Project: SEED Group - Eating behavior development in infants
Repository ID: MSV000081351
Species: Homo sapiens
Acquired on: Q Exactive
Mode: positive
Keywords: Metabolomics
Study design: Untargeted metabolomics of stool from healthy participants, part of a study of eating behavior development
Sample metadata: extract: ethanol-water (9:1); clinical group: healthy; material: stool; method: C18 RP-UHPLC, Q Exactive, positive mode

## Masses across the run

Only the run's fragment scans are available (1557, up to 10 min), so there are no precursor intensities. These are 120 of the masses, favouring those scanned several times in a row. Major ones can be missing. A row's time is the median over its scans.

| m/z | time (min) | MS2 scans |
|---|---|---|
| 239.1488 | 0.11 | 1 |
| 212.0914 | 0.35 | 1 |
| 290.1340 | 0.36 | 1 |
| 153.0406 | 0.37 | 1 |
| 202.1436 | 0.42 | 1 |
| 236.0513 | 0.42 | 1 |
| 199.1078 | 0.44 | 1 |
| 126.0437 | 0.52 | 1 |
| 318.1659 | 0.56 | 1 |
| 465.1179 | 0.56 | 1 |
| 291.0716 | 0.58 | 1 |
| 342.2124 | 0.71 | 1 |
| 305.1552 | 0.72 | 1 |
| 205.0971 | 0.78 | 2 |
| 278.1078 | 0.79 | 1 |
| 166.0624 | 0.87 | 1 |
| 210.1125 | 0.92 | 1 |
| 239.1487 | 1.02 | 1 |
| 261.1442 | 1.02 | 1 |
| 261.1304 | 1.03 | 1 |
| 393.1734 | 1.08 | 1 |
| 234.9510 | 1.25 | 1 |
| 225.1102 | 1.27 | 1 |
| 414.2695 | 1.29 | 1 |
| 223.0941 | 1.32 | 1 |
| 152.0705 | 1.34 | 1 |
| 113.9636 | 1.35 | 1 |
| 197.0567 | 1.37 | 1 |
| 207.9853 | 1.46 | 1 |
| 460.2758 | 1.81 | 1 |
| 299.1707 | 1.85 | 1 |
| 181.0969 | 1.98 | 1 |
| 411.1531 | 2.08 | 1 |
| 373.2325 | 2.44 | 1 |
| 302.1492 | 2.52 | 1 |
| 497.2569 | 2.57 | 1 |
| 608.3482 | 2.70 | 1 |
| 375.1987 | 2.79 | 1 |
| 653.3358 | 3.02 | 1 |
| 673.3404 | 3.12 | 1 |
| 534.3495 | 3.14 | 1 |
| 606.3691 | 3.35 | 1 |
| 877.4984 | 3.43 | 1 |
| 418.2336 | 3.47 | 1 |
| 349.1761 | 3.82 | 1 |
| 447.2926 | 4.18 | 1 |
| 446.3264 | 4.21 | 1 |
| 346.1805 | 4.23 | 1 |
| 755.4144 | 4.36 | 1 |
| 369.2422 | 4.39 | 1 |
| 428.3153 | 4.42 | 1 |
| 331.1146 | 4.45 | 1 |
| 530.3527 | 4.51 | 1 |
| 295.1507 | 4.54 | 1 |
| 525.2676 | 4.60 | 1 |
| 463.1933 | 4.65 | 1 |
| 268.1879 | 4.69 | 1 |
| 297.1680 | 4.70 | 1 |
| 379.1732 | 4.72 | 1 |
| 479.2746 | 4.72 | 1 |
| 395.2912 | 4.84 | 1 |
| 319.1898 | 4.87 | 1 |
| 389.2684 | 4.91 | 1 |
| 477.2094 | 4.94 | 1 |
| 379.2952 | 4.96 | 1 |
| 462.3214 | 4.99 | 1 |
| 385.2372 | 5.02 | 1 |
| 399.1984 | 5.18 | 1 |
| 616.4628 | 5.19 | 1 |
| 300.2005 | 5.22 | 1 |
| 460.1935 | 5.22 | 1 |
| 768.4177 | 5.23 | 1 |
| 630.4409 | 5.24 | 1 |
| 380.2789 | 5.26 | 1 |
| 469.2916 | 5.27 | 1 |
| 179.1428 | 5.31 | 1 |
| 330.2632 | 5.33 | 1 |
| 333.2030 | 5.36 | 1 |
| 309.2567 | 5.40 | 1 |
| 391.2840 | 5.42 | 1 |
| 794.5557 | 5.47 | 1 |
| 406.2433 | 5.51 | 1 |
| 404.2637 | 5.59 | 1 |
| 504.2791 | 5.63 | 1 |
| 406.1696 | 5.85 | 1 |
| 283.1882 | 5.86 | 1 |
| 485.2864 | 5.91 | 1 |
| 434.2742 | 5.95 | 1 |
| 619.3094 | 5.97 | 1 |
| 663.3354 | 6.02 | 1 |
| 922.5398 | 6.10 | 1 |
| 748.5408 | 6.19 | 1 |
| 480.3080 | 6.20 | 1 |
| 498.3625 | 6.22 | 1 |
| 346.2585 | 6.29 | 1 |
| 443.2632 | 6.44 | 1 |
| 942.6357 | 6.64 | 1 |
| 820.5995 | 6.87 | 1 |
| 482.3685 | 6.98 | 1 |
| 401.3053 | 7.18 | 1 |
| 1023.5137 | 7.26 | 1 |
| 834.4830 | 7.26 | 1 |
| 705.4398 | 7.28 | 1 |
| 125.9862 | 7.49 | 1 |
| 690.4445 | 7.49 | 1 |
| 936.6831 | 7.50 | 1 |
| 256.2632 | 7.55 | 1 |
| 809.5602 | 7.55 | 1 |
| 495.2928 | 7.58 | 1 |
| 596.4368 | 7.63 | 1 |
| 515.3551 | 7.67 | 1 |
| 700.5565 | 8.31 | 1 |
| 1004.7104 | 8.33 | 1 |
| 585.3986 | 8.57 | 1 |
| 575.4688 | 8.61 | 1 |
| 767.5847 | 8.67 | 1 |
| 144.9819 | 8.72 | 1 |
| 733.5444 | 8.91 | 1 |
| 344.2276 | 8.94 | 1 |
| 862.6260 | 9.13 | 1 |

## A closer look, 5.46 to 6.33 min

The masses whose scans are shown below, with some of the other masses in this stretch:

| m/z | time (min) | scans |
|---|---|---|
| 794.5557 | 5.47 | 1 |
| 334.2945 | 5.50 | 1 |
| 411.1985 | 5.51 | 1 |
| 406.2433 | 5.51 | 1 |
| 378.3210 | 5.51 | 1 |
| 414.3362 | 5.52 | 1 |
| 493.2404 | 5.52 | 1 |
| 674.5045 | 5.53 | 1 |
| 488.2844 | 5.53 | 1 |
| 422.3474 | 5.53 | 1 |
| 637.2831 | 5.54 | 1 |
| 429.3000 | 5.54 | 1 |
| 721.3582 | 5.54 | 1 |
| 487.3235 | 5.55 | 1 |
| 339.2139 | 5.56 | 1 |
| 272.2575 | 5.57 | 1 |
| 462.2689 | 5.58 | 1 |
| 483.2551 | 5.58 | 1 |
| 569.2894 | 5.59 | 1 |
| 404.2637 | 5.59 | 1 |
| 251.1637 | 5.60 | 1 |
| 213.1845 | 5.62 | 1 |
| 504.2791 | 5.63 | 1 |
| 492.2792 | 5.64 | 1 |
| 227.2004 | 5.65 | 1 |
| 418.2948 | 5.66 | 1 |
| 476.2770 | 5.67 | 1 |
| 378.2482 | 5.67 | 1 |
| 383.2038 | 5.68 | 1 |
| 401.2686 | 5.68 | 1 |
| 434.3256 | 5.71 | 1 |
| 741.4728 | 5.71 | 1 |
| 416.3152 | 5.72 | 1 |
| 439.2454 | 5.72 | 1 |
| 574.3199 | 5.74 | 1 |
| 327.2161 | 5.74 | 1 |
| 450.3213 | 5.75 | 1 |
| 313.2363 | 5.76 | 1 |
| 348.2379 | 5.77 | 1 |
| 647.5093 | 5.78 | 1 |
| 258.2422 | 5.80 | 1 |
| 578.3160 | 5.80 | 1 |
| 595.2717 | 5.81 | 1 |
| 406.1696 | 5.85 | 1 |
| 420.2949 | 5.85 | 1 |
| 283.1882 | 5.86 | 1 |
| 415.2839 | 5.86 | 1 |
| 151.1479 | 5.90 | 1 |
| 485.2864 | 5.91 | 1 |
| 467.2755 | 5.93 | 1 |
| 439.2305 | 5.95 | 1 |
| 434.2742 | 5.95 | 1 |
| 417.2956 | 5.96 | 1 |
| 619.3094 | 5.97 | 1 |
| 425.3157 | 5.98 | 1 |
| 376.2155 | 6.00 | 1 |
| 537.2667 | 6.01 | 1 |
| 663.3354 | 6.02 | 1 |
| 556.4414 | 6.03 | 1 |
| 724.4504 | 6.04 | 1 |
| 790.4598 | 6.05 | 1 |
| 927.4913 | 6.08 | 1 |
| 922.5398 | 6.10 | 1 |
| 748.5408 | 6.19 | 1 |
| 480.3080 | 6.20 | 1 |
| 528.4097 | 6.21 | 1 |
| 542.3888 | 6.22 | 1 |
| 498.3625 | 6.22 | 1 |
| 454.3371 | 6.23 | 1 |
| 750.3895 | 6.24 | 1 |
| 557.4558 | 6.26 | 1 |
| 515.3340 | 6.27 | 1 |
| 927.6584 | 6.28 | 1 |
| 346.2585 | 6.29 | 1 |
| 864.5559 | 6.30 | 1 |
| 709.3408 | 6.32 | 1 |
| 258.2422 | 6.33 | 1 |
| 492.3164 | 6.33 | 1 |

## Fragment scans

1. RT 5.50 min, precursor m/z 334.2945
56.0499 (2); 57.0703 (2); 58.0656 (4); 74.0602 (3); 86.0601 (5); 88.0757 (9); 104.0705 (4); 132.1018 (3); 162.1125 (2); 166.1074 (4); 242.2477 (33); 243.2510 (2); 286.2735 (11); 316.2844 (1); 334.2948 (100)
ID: The ion is C18H40NO4+.
Annotated peaks: 56.0499: C3H6N+ | 57.0703: C4H9+ | 58.0656: C3H8N+ | 74.0602: C3H8NO+ | 86.0601: C4H8NO+ | 88.0757: C4H10NO+ | 104.0705: C4H10NO2+ | 132.1018: C6H14NO2+ | 162.1125: C7H16NO3+ | 166.1074: C6H16NO4+ | 242.2477: C15H32NO+ loss of C3H8O3 | 286.2735: C17H36NO2+ loss of CH4O2 | 316.2844: C18H38NO3+ loss of H2O | 334.2948: C18H40NO4+ precursor

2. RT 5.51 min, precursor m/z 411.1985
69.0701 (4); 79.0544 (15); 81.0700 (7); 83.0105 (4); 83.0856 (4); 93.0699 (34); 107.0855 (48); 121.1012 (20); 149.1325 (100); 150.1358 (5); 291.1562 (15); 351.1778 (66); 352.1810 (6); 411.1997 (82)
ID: Likely formula C19H32O8 ([M+Na]+, ion C19H32NaO8+).
Annotated peaks: 69.0701: C5H9+ | 79.0544: C6H7+ | 81.0700: C6H9+ | 83.0105: C2H4NaO2+ | 83.0856: C6H11+ | 93.0699: C7H9+ | 107.0855: C8H11+ | 121.1012: C9H13+ | 149.1325: C11H17+ | 291.1562: C15H24NaO4+ | 351.1778: C17H28NaO6+ loss of C2H4O2 | 411.1997: C19H32NaO8+ precursor

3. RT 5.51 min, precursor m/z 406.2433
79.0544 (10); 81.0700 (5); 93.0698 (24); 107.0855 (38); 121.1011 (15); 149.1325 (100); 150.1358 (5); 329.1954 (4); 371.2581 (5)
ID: Appears at about the same time as scan 2, and together they fit one molecule, C19H32O8, as [M+Na]+ there and [M+NH4]+ here. The ion is then C19H36NO8+.
Annotated peaks: 79.0544: C6H7+ | 81.0700: C6H9+ | 93.0698: C7H9+ | 107.0855: C8H11+ | 121.1011: C9H13+ | 149.1325: C11H17+ | 329.1954: C17H29O6+ loss of C2H7NO2

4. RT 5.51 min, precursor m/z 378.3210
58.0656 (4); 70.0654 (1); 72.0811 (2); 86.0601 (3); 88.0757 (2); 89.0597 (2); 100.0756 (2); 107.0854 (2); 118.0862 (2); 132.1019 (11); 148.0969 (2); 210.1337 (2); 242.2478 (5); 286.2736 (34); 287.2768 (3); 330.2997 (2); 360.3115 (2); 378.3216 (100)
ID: The ion is C20H44NO5+.
Annotated peaks: 58.0656: C3H8N+ | 70.0654: C4H8N+ | 72.0811: C4H10N+ | 86.0601: C4H8NO+ | 88.0757: C4H10NO+ | 100.0756: C5H10NO+ | 107.0854: C8H11+ | 118.0862: C5H12NO2+ | 132.1019: C6H14NO2+ | 148.0969: C6H14NO3+ | 210.1337: C8H20NO5+ | 242.2478: C15H32NO+ | 286.2736: C17H36NO2+ loss of C3H8O3 | 330.2997: C19H40NO3+ loss of CH4O2 | 360.3115: C20H42NO4+ loss of H2O | 378.3216: C20H44NO5+ precursor

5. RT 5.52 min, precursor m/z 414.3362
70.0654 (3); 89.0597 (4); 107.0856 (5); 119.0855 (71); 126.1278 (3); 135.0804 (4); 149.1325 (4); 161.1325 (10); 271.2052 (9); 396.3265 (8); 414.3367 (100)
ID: The ion is C27H44NO2+. A better scan would help confirm this.
Annotated peaks: 70.0654: C4H8N+ | 107.0856: C8H11+ | 119.0855: C9H11+ | 126.1278: C8H16N+ | 135.0804: C9H11O+ | 149.1325: C11H17+ | 161.1325: C12H17+ | 271.2052: C19H27O+ | 396.3265: C27H42NO+ loss of H2O | 414.3367: C27H44NO2+ precursor

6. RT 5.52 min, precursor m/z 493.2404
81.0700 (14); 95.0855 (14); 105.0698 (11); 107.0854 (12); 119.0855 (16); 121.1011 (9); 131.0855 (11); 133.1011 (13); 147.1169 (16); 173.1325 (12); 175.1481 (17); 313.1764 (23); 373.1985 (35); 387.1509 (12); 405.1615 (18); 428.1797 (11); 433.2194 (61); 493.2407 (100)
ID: Likely formula C24H38O9 ([M+Na]+, ion C24H38NaO9+).
Annotated peaks: 81.0700: C6H9+ | 95.0855: C7H11+ | 105.0698: C8H9+ | 107.0854: C8H11+ | 119.0855: C9H11+ | 121.1011: C9H13+ | 131.0855: C10H11+ | 147.1169: C11H15+ | 173.1325: C13H17+ | 175.1481: C13H19+ | 313.1764: C18H26NaO3+ | 373.1985: C20H30NaO5+ | 433.2194: C22H34NaO7+ loss of C2H4O2 | 493.2407: C24H38NaO9+ precursor

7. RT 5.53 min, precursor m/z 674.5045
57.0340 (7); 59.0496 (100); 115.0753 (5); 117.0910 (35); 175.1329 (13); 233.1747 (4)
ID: PPG (11), CC(O)COC(C)COC(C)COC(C)COC(C)COC(C)COC(C)COC(C)COC(C)COC(C)COC(C)CO; C33H68O12, [M+NH4]+. No standard was run.
Annotated peaks: 57.0340: C3H5O+ | 59.0496: C3H7O+ | 115.0753: C6H11O2+ | 117.0910: C6H13O2+ | 175.1329: C9H19O3+ | 233.1747: C12H25O4+
Candidates for C33H68O12 [M+NH4]+, with the chance of each: PPG (11), CC(O)COC(C)COC(C)COC(C)COC(C)COC(C)COC(C)COC(C)COC(C)COC(C)COC(C)CO 94% | none of these 6%

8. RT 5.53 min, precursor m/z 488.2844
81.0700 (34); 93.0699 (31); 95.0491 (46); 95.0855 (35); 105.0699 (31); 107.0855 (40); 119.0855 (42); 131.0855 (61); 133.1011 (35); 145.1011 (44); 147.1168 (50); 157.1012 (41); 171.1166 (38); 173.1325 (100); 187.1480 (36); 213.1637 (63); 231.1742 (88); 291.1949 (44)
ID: Comes out with scan 6, and together they fit one molecule, C24H38O9, as [M+Na]+ there and [M+NH4]+ here. That would make the ion C24H42NO9+.
Annotated peaks: 81.0700: C6H9+ | 93.0699: C7H9+ | 95.0491: C6H7O+ | 95.0855: C7H11+ | 105.0699: C8H9+ | 107.0855: C8H11+ | 119.0855: C9H11+ | 131.0855: C10H11+ | 145.1011: C11H13+ | 147.1168: C11H15+ | 157.1012: C12H13+ | 171.1166: C13H15+ | 173.1325: C13H17+ | 187.1480: C14H19+ | 213.1637: C16H21+ | 231.1742: C16H23O+ | 291.1949: C18H27O3+

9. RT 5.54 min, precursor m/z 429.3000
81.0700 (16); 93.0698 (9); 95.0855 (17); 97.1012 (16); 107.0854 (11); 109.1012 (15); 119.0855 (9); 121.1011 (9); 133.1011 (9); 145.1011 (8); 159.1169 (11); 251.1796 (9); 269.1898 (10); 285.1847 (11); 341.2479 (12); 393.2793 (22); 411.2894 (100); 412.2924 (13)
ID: The ion is C27H41O4+.
Annotated peaks: 81.0700: C6H9+ | 93.0698: C7H9+ | 95.0855: C7H11+ | 97.1012: C7H13+ | 107.0854: C8H11+ | 109.1012: C8H13+ | 119.0855: C9H11+ | 121.1011: C9H13+ | 145.1011: C11H13+ | 159.1169: C12H15+ | 251.1796: C19H23+ | 269.1898: C19H25O+ | 285.1847: C19H25O2+ | 341.2479: C23H33O2+ loss of C4H8O2 | 393.2793: C27H37O2+ loss of 2 H2O | 411.2894: C27H39O3+ loss of H2O

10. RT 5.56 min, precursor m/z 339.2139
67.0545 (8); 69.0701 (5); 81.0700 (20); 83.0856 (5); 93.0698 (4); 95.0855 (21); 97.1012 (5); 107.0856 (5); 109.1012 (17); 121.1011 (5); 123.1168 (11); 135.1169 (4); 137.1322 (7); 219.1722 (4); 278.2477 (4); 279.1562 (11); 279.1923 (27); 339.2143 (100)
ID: Likely formula C17H32O5 ([M+Na]+, ion C17H32NaO5+).
Annotated peaks: 67.0545: C5H7+ | 69.0701: C5H9+ | 81.0700: C6H9+ | 83.0856: C6H11+ | 93.0698: C7H9+ | 95.0855: C7H11+ | 97.1012: C7H13+ | 107.0856: C8H11+ | 109.1012: C8H13+ | 121.1011: C9H13+ | 123.1168: C9H15+ | 135.1169: C10H15+ | 137.1322: C10H17+ | 219.1722: C13H24NaO+ | 279.1562: C14H24NaO4+ loss of C3H8O | 279.1923: C15H28NaO3+ loss of C2H4O2 | 339.2143: C17H32NaO5+ precursor

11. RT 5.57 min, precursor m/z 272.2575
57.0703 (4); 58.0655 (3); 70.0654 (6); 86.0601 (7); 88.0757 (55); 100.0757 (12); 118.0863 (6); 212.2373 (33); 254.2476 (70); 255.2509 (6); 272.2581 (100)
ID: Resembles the [M+H]+ spectrum of N-(10-hydroxy-10-methylundecyl)acetamide (CC(=O)NCCCCCCCCCC(C)(C)O, m/z 244.2271); the precursor differs by +C2H4. Likely C16H33NO2, observed as [M+H]+. The scaffold is a hypothesis.
Annotated peaks: 57.0703: C4H9+ | 88.0757: C4H10NO+ | 100.0757: C5H10NO+ | 212.2373: C14H30N+ loss of C2H4O2 | 254.2476: C16H32NO+ loss of H2O | 272.2581: C16H34NO2+ precursor

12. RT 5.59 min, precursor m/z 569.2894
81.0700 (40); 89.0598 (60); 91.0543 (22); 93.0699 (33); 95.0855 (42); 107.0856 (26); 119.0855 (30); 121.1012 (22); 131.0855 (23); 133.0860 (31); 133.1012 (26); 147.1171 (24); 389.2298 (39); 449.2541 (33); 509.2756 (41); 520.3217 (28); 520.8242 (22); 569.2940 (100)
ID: By mass alone: 147.1171 C11H15+, 131.0855 C10H11+, 121.1012 C9H13+, 119.0855 C9H11+, 107.0856 C8H11+, 95.0855 C7H11+, 93.0699 C7H9+, 91.0543 C7H7+, 89.0598 C4H9O2+, 81.0700 C6H9+. Often a marker: 91.0543 (benzyl or tropylium), 89.0598 (polyethylene glycol unit); isomers are possible. Ranked ion formulas (unconfirmed): C26H50O9PS+ 0.10. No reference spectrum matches.

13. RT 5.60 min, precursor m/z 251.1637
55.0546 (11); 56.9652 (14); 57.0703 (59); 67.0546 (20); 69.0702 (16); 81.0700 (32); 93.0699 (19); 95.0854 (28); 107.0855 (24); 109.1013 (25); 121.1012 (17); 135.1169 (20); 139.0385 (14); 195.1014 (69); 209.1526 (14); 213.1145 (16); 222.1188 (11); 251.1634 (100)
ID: Likely formula C15H22O3 ([M+H]+, ion C15H23O3+).
Annotated peaks: 55.0546: C4H7+ | 57.0703: C4H9+ | 67.0546: C5H7+ | 69.0702: C5H9+ | 81.0700: C6H9+ | 93.0699: C7H9+ | 95.0854: C7H11+ | 107.0855: C8H11+ | 109.1013: C8H13+ | 121.1012: C9H13+ | 135.1169: C10H15+ | 139.0385: C7H7O3+ | 195.1014: C11H15O3+ loss of C4H8 | 209.1526: C13H21O2+ loss of C2H2O | 251.1634: C15H23O3+ precursor
Candidates for C15H22O3 [M+H]+, with the chance of each: 3,5-Di-Tert-Butyl-4-Hydroxybenzoic Acid, CC(C)(C)c1cc(C(=O)O)cc(C(C)(C)C)c1O 15% | none of these 85%

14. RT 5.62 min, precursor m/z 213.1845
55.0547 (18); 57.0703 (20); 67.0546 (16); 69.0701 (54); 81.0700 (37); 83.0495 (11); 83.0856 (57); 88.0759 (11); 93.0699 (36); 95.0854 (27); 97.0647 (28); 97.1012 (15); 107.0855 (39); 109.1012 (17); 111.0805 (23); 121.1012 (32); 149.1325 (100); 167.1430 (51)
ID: Losses from the precursor: C2H6O to 167.1430. By mass alone: 111.0805 C7H11O+, 109.1012 C8H13+, 97.1012 C7H13+, 95.0854 C7H11+, 83.0856 C6H11+, 83.0495 C5H7O+, 81.0700 C6H9+, 69.0701 C5H9+, 67.0546 C5H7+, 57.0703 C4H9+, 55.0547 C4H7+. Formula: undetermined. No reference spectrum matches.

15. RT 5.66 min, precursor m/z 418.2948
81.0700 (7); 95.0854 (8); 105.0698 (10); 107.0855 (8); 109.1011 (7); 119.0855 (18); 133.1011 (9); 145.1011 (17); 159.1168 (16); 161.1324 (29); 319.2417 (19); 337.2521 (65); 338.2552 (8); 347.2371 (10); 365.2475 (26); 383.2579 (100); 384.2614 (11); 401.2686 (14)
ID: Likely formula C25H36O4 ([M+NH4]+, ion C25H40NO4+).
Annotated peaks: 81.0700: C6H9+ | 95.0854: C7H11+ | 105.0698: C8H9+ | 107.0855: C8H11+ | 109.1011: C8H13+ | 119.0855: C9H11+ | 145.1011: C11H13+ | 159.1168: C12H15+ | 161.1324: C12H17+ | 319.2417: C24H31+ | 337.2521: C24H33O+ | 347.2371: C25H31O+ | 365.2475: C25H33O2+ loss of 2 H2O + NH3 | 383.2579: C25H35O3+ loss of H2O + NH3 | 401.2686: C25H37O4+ loss of NH3

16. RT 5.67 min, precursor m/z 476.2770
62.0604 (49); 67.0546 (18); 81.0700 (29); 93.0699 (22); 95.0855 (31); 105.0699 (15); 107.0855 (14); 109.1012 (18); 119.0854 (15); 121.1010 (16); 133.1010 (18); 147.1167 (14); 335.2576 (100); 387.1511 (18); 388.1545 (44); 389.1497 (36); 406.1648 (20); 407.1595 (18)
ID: Fragments are those of a lysophosphatidylethanolamine. Mass fits LPE 18:3, C23H42NO7P, as [M+H]+.
Annotated peaks: 62.0604: C2H8NO+ | 67.0546: C5H7+ | 81.0700: C6H9+ | 93.0699: C7H9+ | 95.0855: C7H11+ | 105.0699: C8H9+ | 107.0855: C8H11+ | 109.1012: C8H13+ | 119.0854: C9H11+ | 121.1010: C9H13+ | 147.1167: C11H15+ | 335.2576: C21H35O3+

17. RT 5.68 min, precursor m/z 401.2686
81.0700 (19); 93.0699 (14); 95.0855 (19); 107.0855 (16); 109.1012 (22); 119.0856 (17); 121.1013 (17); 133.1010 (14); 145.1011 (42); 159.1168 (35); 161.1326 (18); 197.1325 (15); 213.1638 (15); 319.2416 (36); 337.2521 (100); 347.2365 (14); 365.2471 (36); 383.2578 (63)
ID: Elutes with scan 15, and together they fit one molecule, C25H36O4, as [M+NH4]+ there and [M+H]+ here. The ion is then C25H37O4+.
Annotated peaks: 81.0700: C6H9+ | 93.0699: C7H9+ | 95.0855: C7H11+ | 107.0855: C8H11+ | 109.1012: C8H13+ | 119.0856: C9H11+ | 121.1013: C9H13+ | 145.1011: C11H13+ | 159.1168: C12H15+ | 161.1326: C12H17+ | 197.1325: C15H17+ | 213.1638: C16H21+ | 319.2416: C24H31+ | 337.2521: C24H33O+ loss of CH2O2 + H2O | 347.2365: C25H31O+ loss of 3 H2O | 365.2471: C25H33O2+ loss of 2 H2O | 383.2578: C25H35O3+ loss of H2O

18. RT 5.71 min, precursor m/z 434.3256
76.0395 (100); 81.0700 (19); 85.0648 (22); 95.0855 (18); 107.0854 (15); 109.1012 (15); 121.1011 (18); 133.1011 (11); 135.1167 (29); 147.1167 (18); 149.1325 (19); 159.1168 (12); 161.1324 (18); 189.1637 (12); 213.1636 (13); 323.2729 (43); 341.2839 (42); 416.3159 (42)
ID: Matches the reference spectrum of Glycolithocholic acid. Formula C26H43NO4, ion [M+H]+, structure CC(CCC(=O)NCC(=O)O)C1CCC2C3CCC4CC(O)CCC4(C)C3CCC12C.
Annotated peaks: 76.0395: C2H6NO2+ | 81.0700: C6H9+ | 85.0648: C5H9O+ | 95.0855: C7H11+ | 107.0854: C8H11+ | 109.1012: C8H13+ | 121.1011: C9H13+ | 135.1167: C10H15+ | 147.1167: C11H15+ | 149.1325: C11H17+ | 159.1168: C12H15+ | 161.1324: C12H17+ | 189.1637: C14H21+ | 213.1636: C16H21+ | 323.2729: C24H35+ | 341.2839: C24H37O+ loss of C2H7NO3 | 416.3159: C26H42NO3+ loss of H2O

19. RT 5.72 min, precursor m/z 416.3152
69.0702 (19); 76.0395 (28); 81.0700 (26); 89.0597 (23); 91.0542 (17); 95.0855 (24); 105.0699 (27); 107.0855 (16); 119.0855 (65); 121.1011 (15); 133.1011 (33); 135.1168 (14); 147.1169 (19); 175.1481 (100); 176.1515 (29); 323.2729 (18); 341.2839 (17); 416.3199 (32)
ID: Comes out with scan 18, and together they fit one molecule, C26H43NO4, as [M+H]+ there and [M+H-H2O]+ here. That would make the ion C26H42NO3+.
Annotated peaks: 69.0702: C5H9+ | 76.0395: C2H6NO2+ | 81.0700: C6H9+ | 91.0542: C7H7+ | 95.0855: C7H11+ | 105.0699: C8H9+ | 107.0855: C8H11+ | 119.0855: C9H11+ | 121.1011: C9H13+ | 135.1168: C10H15+ | 147.1169: C11H15+ | 175.1481: C13H19+ | 323.2729: C24H35+ loss of C2H7NO3 | 341.2839: C24H37O+ loss of C2H5NO2 | 416.3199: C26H42NO3+ precursor

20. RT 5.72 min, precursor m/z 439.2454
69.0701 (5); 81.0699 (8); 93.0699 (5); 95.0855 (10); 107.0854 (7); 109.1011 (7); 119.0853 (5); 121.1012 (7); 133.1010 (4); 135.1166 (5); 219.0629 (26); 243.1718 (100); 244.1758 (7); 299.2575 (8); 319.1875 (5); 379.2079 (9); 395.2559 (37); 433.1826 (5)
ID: Likely formula C25H36O5 ([M+Na]+, ion C25H36NaO5+).
Annotated peaks: 69.0701: C5H9+ | 81.0699: C6H9+ | 93.0699: C7H9+ | 95.0855: C7H11+ | 107.0854: C8H11+ | 109.1011: C8H13+ | 119.0853: C9H11+ | 121.1012: C9H13+ | 135.1166: C10H15+ | 219.0629: C10H12NaO4+ | 243.1718: C15H24NaO+ | 319.1875: C17H28NaO4+ | 395.2559: C24H36NaO3+ loss of CO2
Candidates for C25H36O5 [M+Na]+, with the chance of each: CC(=CCC1(C)C(=O)C(C)=C(O)C(C(=O)O)=C1C)CCC=C(C)CCC1OC1(C)C 22% | CC1=C2OC3(CC2(C)C(C)=C(C(=O)O)C1=O)C(C)CCC1C(C)(C)C(O)CCC13C 6% | none of these 72%

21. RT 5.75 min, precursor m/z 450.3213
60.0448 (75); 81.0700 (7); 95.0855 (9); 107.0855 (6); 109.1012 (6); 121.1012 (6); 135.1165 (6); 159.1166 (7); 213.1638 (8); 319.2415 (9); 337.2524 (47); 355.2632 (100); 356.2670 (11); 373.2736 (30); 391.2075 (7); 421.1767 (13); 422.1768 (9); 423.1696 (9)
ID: Tentative composition C26H44NO5+.
Annotated peaks: 81.0700: C6H9+ | 95.0855: C7H11+ | 107.0855: C8H11+ | 109.1012: C8H13+ | 121.1012: C9H13+ | 135.1165: C10H15+ | 159.1166: C12H15+ | 213.1638: C16H21+ | 319.2415: C24H31+ | 337.2524: C24H33O+ | 355.2632: C24H35O2+ | 373.2736: C24H37O3+ loss of C2H7NO2

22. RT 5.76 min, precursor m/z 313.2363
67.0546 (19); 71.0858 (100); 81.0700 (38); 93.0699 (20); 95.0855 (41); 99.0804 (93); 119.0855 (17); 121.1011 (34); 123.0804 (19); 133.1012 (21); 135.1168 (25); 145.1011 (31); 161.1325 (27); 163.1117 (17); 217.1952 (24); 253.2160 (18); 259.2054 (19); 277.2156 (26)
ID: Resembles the [M+H-H2O]+ spectrum of FA 18:1;O2 (m/z 297.2424); the precursor differs by +O. Ion formula C18H33O4+. The formula is firmer than the structure.
Annotated peaks: 67.0546: C5H7+ | 71.0858: C5H11+ | 81.0700: C6H9+ | 93.0699: C7H9+ | 95.0855: C7H11+ | 99.0804: C6H11O+ | 119.0855: C9H11+ | 121.1011: C9H13+ | 123.0804: C8H11O+ | 135.1168: C10H15+ | 145.1011: C11H13+ | 161.1325: C12H17+ | 163.1117: C11H15O+ | 259.2054: C18H27O+ loss of 3 H2O | 277.2156: C18H29O2+ loss of 2 H2O

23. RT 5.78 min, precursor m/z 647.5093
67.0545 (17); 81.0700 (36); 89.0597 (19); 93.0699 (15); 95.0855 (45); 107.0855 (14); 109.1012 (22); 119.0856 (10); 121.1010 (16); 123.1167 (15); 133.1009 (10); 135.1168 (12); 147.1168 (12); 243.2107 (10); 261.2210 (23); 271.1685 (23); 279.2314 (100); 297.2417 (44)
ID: Ranked ion formulas (unconfirmed): C36H71O9+ 0.82. If right, neutral C36H70O9, [M+H]+. Under C36H71O9+: assigned product ions: 297.2417 C18H33O3+, 279.2314 C18H31O2+, 271.1685 C18H23O2+, 261.2210 C18H29O+, 243.2107 C18H27+, 147.1168 C11H15+, 135.1168 C10H15+, 123.1167 C9H15+, 121.1010 C9H13+, 119.0856 C9H11+, 109.1012 C8H13+, 107.0855 C8H11+, 95.0855 C7H11+, 93.0699 C7H9+, 81.0700 C6H9+, 67.0545 C5H7+. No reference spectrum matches.

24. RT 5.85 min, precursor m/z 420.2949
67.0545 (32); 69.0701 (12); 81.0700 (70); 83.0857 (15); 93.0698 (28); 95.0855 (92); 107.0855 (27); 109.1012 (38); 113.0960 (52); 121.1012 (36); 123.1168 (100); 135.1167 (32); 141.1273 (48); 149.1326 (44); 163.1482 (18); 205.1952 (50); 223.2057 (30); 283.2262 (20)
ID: Likely formula C21H38O7 ([M+NH4]+, ion C21H42NO7+).
Annotated peaks: 67.0545: C5H7+ | 69.0701: C5H9+ | 81.0700: C6H9+ | 83.0857: C6H11+ | 93.0698: C7H9+ | 95.0855: C7H11+ | 107.0855: C8H11+ | 109.1012: C8H13+ | 113.0960: C7H13O+ | 121.1012: C9H13+ | 123.1168: C9H15+ | 135.1167: C10H15+ | 141.1273: C9H17O+ | 149.1326: C11H17+ | 163.1482: C12H19+ | 205.1952: C15H25+ | 223.2057: C15H27O+ | 283.2262: C17H31O3+

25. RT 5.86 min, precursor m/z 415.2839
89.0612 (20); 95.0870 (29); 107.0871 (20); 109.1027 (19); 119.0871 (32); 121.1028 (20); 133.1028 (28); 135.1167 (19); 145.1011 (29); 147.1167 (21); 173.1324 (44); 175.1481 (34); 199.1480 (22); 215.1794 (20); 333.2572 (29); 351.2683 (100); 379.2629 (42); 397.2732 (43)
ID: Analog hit: Gitoxigenin | CC12CCC(O)CC1CCC1C2CCC2(C)C(C3=CC(=O)OC3)C(O)CC12O | [M+H-H2O]+ | delta +42.0470 | +C3H6. Ion formula C26H39O4+. Treat the relationship as a lead only.
Annotated peaks: 135.1167: C10H15+ | 145.1011: C11H13+ | 147.1167: C11H15+ | 173.1324: C13H17+ | 175.1481: C13H19+ | 199.1480: C15H19+ | 215.1794: C16H23+ | 333.2572: C25H33+ | 351.2683: C25H35O+ loss of CH2O2 + H2O | 379.2629: C26H35O2+ loss of 2 H2O | 397.2732: C26H37O3+ loss of H2O

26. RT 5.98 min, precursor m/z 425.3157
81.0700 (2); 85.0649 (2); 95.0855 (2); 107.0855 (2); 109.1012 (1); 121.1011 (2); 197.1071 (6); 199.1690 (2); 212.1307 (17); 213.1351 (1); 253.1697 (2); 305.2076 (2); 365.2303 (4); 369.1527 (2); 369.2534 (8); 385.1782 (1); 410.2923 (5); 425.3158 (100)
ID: Tentative composition C27H41N2O2+.
Annotated peaks: 81.0700: C6H9+ | 85.0649: C5H9O+ | 95.0855: C7H11+ | 107.0855: C8H11+ | 109.1012: C8H13+ | 121.1011: C9H13+ | 197.1071: C13H13N2+ | 199.1690: C12H23O2+ | 212.1307: C14H16N2+• | 253.1697: C17H21N2+ | 369.2534: C23H33N2O2+ loss of C4H8 | 410.2923: C26H38N2O2+• | 425.3158: C27H41N2O2+ precursor
Candidates for C27H40N2O2 [M+H]+, with the chance of each: Pifarnine, CC(C)=CCCC(C)=CCCC(C)=CCN1CCN(Cc2ccc3c(c2)OCO3)CC1 26% | none of these 74%

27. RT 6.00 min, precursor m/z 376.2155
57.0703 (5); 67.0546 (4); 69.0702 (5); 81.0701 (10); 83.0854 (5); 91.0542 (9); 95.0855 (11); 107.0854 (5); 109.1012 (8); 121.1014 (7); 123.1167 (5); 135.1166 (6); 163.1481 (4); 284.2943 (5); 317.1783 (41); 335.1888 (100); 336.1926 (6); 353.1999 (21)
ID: By mass alone: 135.1166 C10H15+, 121.1014 C9H13+, 109.1012 C8H13+, 107.0854 C8H11+, 95.0855 C7H11+, 91.0542 C7H7+, 81.0701 C6H9+, 69.0702 C5H9+. Ranked ion formulas (unconfirmed): C18H34NO5S+ 0.37. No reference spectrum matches.

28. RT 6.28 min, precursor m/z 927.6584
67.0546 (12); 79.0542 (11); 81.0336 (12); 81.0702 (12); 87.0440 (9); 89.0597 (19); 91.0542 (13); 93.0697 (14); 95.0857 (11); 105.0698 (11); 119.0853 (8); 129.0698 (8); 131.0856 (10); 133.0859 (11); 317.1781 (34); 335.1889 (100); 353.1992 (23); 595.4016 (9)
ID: By mass alone: 131.0856 C10H11+, 129.0698 C10H9+, 119.0853 C9H11+, 105.0698 C8H9+, 95.0857 C7H11+, 93.0697 C7H9+, 91.0542 C7H7+, 89.0597 C4H9O2+, 87.0440 C4H7O2+, 81.0702 C6H9+, 81.0336 C5H5O+, 79.0542 C6H7+, 67.0546 C5H7+. Often a marker: 89.0597 (polyethylene glycol unit); isomers are possible. Formula: undetermined. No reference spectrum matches.

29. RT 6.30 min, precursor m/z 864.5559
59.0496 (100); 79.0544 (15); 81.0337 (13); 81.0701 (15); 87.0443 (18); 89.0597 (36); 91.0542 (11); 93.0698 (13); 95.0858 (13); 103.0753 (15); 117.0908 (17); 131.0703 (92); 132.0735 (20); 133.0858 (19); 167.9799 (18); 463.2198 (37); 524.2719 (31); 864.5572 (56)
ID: Likely formula C45H75N7O8 ([M+Na]+, ion C45H75N7NaO8+). Another ion of the same compound would help confirm this.
Annotated peaks: 59.0496: C3H7O+ | 79.0544: C6H7+ | 81.0337: C5H5O+ | 81.0701: C6H9+ | 87.0443: C4H7O2+ | 91.0542: C7H7+ | 93.0698: C7H9+ | 95.0858: C7H11+ | 103.0753: C5H11O2+ | 117.0908: C6H13O2+ | 131.0703: C6H11O3+ | 864.5572: C45H75N7NaO8+ precursor

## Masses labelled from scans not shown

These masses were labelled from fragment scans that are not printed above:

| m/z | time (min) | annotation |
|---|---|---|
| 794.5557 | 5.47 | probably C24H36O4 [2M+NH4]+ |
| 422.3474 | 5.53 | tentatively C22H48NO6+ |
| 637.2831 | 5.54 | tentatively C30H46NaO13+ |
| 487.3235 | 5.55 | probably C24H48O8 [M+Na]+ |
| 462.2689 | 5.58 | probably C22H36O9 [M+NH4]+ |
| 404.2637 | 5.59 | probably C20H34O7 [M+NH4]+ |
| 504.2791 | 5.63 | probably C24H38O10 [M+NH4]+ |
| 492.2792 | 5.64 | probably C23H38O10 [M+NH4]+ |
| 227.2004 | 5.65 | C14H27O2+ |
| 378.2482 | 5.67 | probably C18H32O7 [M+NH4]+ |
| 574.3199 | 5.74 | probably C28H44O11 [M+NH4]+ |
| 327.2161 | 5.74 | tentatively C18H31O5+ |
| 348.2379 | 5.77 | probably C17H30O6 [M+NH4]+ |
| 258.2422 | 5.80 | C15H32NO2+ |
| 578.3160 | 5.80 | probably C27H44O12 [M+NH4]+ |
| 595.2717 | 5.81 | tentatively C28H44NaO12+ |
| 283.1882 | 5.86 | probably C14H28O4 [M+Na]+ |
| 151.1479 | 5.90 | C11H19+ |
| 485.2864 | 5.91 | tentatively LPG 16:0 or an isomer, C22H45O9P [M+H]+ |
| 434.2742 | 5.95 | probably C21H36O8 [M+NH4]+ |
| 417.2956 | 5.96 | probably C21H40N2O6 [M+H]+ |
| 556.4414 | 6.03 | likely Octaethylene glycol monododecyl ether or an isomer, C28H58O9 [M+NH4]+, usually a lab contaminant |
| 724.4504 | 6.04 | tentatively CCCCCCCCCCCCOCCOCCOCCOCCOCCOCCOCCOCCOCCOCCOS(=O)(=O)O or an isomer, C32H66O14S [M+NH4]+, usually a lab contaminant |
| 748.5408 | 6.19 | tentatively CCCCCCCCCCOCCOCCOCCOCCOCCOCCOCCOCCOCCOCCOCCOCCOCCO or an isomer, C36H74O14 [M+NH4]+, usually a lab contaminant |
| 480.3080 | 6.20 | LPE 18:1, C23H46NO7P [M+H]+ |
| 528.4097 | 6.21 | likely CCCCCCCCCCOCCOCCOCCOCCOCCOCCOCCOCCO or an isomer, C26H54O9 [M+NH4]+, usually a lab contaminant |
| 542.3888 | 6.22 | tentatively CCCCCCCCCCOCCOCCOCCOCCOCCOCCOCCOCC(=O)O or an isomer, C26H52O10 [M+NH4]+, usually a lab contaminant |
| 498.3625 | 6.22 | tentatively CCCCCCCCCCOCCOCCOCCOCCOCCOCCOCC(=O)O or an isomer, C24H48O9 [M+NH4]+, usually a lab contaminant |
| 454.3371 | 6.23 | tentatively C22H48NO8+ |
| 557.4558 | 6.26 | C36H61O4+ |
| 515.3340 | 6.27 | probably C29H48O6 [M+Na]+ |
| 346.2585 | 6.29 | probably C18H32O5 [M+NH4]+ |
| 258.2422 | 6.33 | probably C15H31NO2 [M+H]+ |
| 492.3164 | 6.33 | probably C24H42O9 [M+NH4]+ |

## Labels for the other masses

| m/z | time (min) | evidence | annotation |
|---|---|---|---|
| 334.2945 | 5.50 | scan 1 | C18H40NO4+ |
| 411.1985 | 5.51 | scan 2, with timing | probably [M+Na]+ of the molecule that gives 406.2433 (C19H32O8) |
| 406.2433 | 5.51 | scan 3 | probably C19H32O8 [M+NH4]+ |
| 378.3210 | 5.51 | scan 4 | C20H44NO5+ |
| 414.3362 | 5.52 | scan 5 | probably C27H44NO2+ |
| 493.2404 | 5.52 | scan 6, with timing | probably [M+Na]+ of the molecule that gives 488.2844 (C24H38O9) |
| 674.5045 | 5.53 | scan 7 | PPG (11), C33H68O12 [M+NH4]+, usually a lab contaminant |
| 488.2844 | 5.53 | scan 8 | probably C24H38O9 [M+NH4]+ |
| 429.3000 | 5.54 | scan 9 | C27H41O4+ |
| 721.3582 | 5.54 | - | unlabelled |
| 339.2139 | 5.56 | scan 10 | probably C17H32O5 [M+Na]+ |
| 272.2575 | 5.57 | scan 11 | probably C16H33NO2 [M+H]+ |
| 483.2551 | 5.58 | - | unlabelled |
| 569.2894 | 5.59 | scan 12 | unlabelled |
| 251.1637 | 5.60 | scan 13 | probably C15H22O3 [M+H]+ |
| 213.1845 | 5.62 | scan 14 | unlabelled |
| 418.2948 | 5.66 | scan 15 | probably C25H36O4 [M+NH4]+ |
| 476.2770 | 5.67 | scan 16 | LPE 18:3, C23H42NO7P [M+H]+ |
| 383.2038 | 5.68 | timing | probably [M+Na]+ of the molecule that gives 378.2482 (C18H32O7) |
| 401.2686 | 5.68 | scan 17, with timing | probably [M+H]+ of the molecule that gives 418.2948 (C25H36O4) |
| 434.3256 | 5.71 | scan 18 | putatively Glycolithocholic acid, C26H43NO4 [M+H]+ |
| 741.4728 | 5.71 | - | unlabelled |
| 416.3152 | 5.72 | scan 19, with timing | probably [M+H-H2O]+ of the molecule that gives 434.3256 (putatively Glycolithocholic acid) |
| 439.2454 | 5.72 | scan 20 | probably C25H36O5 [M+Na]+ |
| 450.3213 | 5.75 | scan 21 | tentatively C26H44NO5+ |
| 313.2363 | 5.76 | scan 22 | C18H33O4+ |
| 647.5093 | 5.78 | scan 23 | unlabelled |
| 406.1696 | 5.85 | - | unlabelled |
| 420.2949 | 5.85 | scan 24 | probably C21H38O7 [M+NH4]+ |
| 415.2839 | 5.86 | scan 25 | C26H39O4+ |
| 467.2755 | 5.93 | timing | probably [M+H-H2O]+ of the molecule that gives 485.2864 (tentatively LPG 16:0 or an isomer) |
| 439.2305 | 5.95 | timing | probably [M+Na]+ of the molecule that gives 434.2742 (C21H36O8) |
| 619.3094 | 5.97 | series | probably a PEG-type polymer or detergent, in a series 44.026 Da apart in neutral mass |
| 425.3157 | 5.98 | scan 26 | tentatively C27H41N2O2+ |
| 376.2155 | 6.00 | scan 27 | unlabelled |
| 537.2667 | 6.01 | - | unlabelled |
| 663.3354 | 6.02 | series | probably a PEG-type polymer or detergent, in a series 44.026 Da apart in neutral mass |
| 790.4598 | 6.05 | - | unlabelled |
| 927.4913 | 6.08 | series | probably a PEG-type polymer or detergent, in a series 44.026 Da apart in neutral mass |
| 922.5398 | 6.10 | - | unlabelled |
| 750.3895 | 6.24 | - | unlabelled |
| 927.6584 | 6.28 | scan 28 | unlabelled |
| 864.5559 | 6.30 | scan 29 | probably C45H75N7O8 [M+Na]+ |
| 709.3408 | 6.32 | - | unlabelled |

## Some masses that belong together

- At 5.51 min, 2 masses probably come from one molecule, C19H32O8: 406.2433 [M+NH4]+ and 411.1985 [M+Na]+.
- At 5.53 min, 2 masses probably come from one molecule, C24H38O9: 488.2844 [M+NH4]+ and 493.2404 [M+Na]+.
- At 5.66 min, 2 masses probably come from one molecule, C25H36O4: 418.2948 [M+NH4]+ and 401.2686 [M+H]+.
- At 5.67 min, 2 masses probably come from one molecule, C18H32O7: 378.2482 [M+NH4]+ and 383.2038 [M+Na]+.
- At 5.71 min, 2 masses probably come from one molecule, putatively Glycolithocholic acid (C26H43NO4): 434.3256 [M+H]+ and 416.3152 [M+H-H2O]+.
- At 5.91 min, 2 masses probably come from one molecule, tentatively LPG 16:0 or an isomer (C22H45O9P): 485.2864 [M+H]+ and 467.2755 [M+H-H2O]+.
- At 5.95 min, 2 masses probably come from one molecule, C21H36O8: 434.2742 [M+NH4]+ and 439.2305 [M+Na]+.